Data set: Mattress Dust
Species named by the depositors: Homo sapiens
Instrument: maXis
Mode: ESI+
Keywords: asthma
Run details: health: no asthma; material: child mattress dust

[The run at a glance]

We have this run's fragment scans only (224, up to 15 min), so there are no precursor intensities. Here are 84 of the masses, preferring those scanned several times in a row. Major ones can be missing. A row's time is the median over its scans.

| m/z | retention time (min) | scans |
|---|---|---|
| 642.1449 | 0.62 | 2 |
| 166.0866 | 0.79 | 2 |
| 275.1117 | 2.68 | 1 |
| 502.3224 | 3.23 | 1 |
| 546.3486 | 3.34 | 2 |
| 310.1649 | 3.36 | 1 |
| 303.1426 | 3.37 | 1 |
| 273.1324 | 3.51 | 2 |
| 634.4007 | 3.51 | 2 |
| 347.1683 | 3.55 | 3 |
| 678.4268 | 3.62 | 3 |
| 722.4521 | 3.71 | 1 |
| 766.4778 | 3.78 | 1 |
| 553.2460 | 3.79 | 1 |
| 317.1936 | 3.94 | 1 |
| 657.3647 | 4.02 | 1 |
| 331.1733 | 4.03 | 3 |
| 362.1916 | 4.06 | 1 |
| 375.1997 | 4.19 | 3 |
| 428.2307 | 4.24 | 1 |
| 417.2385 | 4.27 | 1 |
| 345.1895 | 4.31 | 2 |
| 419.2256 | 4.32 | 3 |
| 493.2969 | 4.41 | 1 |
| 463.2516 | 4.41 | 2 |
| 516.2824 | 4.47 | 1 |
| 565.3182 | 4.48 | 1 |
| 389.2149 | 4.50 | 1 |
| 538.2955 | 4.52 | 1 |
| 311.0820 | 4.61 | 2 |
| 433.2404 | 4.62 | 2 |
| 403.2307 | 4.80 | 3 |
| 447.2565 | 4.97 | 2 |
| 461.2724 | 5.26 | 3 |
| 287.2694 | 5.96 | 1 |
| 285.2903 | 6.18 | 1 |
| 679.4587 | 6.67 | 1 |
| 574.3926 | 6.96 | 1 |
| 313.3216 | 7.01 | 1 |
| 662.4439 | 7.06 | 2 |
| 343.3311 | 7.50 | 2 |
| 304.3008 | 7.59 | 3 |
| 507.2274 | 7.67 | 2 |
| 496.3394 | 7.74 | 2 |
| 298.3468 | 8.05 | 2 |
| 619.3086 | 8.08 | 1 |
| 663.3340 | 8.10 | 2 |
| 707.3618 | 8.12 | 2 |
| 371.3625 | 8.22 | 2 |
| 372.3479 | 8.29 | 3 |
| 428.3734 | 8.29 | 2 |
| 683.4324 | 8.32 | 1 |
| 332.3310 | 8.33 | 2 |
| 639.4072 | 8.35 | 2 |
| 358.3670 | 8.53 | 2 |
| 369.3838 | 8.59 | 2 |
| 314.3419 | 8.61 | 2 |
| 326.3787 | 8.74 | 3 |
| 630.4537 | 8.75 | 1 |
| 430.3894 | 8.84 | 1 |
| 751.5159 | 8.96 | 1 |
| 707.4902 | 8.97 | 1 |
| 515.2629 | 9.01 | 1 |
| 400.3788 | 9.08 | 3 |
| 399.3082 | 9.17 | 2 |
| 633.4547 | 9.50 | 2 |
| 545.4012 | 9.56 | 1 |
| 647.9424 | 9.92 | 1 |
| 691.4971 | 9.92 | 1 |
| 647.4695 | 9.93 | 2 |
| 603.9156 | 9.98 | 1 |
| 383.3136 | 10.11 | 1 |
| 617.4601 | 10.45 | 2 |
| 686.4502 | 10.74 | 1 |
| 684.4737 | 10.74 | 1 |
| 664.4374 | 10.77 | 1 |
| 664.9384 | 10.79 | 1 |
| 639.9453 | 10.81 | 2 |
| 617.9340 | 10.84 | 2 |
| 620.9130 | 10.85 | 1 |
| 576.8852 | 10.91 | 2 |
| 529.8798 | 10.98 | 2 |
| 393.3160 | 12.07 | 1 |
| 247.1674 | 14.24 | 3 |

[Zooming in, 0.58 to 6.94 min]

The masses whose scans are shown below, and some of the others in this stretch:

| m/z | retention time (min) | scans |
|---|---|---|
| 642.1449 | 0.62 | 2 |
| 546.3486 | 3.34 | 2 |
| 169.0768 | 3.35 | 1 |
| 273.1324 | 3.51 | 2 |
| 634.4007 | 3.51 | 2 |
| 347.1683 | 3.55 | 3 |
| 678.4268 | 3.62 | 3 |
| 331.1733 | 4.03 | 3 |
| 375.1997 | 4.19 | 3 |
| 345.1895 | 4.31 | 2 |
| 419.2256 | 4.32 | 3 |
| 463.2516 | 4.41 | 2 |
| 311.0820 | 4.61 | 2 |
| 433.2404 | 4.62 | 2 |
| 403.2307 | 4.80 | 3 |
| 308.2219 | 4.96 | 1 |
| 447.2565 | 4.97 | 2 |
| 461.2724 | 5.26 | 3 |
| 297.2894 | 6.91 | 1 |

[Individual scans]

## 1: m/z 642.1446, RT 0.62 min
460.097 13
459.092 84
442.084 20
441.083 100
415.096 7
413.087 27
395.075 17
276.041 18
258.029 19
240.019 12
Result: Candidate ion formulas, none certain: C30H28NO15+ 0.28.

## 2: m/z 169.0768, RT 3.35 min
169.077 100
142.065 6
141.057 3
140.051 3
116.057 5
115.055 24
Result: C11H9N2+; most likely C11H8N2 as [M+H]+. No structure assigned. Estimated probability 0.92. Likely class: Indoles and derivatives.
Fragment ions:
- m/z 169.077 C11H9N2+ (precursor)
- m/z 142.065 C10H8N+ (loss of HCN)
- m/z 140.051 C10H6N+ (loss of CH3N)
- m/z 115.055 C9H7+ (loss of C2H2N2)

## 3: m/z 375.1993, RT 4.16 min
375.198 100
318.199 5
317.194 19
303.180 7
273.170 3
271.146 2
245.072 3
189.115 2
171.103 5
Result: C16H32NaO8+; most likely C16H32O8 as [M+Na]+. No structure assigned. Estimated probability 0.92.
Candidates for C16H32O8 [M+Na]+, with the chance of each:
- CCCCOCCOCCOCCOCCOCCOCC(=O)O 50%
- CCCOCCOCCOCCOCCOCCOCCC(=O)O 4%
- none of these 46%
Fragment ions:
- m/z 375.198 C16H32NaO8+ (precursor)
- m/z 171.103 C9H15O3+

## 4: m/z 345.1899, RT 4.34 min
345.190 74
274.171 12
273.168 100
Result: C15H30NaO7+; most likely C15H30O7 as [M+Na]+. No structure assigned. Estimated probability 0.98.
Candidates for C15H30O7 [M+Na]+, with the chance of each:
- CC(O)COC(C)COC(C)COC(C)COCCC(=O)O 22%
- CC(O)COC(C)COC(C)COC(C)COC(C)C(=O)O (in silico) 12%
- CCCCOCCOCCOCCOCCOCCC(=O)O 7%
- none of these 59%

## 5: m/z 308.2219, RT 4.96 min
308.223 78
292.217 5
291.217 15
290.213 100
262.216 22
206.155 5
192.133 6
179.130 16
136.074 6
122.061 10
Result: C18H30NO3+; most likely C18H29NO3 as [M+H]+. No structure assigned. Estimated probability 1.00.
Fragment ions:
- m/z 308.223 C18H30NO3+ (precursor)
- m/z 290.213 C18H28NO2+ (loss of H2O)
- m/z 262.216 C17H28NO+ (loss of CH2O2)
- m/z 206.155 C13H20NO+
- m/z 136.074 C8H10NO+
- m/z 122.061 C7H8NO+

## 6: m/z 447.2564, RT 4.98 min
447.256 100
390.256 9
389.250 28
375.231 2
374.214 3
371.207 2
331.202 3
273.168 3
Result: C20H40NaO9+; most likely C20H40O9 as [M+Na]+. No structure assigned. Estimated probability 0.99. Likely class: Carboxylic acids and derivatives.
Candidates for C20H40O9 [M+Na]+, with the chance of each:
- CC(O)COC(C)COC(C)COC(C)COC(C)COC(C)COCC(=O)O (in silico) 13%
- CC(CO)OCC(C)OCC(C)OCC(C)OCC(C)OCC(C)OCC(=O)O (in silico) 5%
- O=C(O)COCCCOCCCOCCCOCCCOCCCOCCCO (in silico) 3%
- none of these 79%
Fragment ions:
- m/z 447.256 C20H40NaO9+ (precursor)
- m/z 375.231 C17H36NaO7+ (loss of C3H4O2)

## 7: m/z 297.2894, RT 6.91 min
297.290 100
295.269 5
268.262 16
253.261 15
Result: Composition C18H37N2O+; not identified further. Estimated probability 0.92.
Fragment ions:
- m/z 297.290 C18H37N2O+ (precursor)
- m/z 268.262 C17H34NO+ (loss of CH3N)
- m/z 253.261 C16H33N2+ (loss of C2H4O)

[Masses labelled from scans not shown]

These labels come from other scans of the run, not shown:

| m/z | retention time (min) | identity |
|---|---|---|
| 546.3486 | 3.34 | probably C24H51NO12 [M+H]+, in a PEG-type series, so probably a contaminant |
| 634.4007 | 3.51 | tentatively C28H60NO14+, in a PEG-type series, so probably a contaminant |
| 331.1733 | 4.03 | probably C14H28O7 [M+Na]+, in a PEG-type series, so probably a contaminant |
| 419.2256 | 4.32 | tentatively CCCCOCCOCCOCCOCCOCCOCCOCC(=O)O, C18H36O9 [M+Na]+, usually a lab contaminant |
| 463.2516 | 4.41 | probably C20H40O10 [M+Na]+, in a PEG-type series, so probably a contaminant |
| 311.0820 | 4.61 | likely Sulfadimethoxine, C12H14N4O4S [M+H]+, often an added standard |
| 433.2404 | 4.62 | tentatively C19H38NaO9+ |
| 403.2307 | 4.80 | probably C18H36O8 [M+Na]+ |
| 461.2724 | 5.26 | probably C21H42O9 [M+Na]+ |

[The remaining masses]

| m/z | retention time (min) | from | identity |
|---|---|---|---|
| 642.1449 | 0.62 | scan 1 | unlabelled |
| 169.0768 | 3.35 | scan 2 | probably C11H8N2 [M+H]+ |
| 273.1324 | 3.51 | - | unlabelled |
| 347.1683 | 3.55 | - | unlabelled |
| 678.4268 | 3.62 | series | likely a PEG-type polymer or detergent, in a series 44.026 Da apart in neutral mass |
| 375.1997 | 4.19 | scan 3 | probably C16H32O8 [M+Na]+, in a PEG-type series, so probably a contaminant |
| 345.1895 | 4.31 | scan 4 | probably C15H30O7 [M+Na]+ |
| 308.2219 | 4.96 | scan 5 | probably C18H29NO3 [M+H]+ |
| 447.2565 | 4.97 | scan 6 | probably C20H40O9 [M+Na]+ |
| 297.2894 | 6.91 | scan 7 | C18H37N2O+ |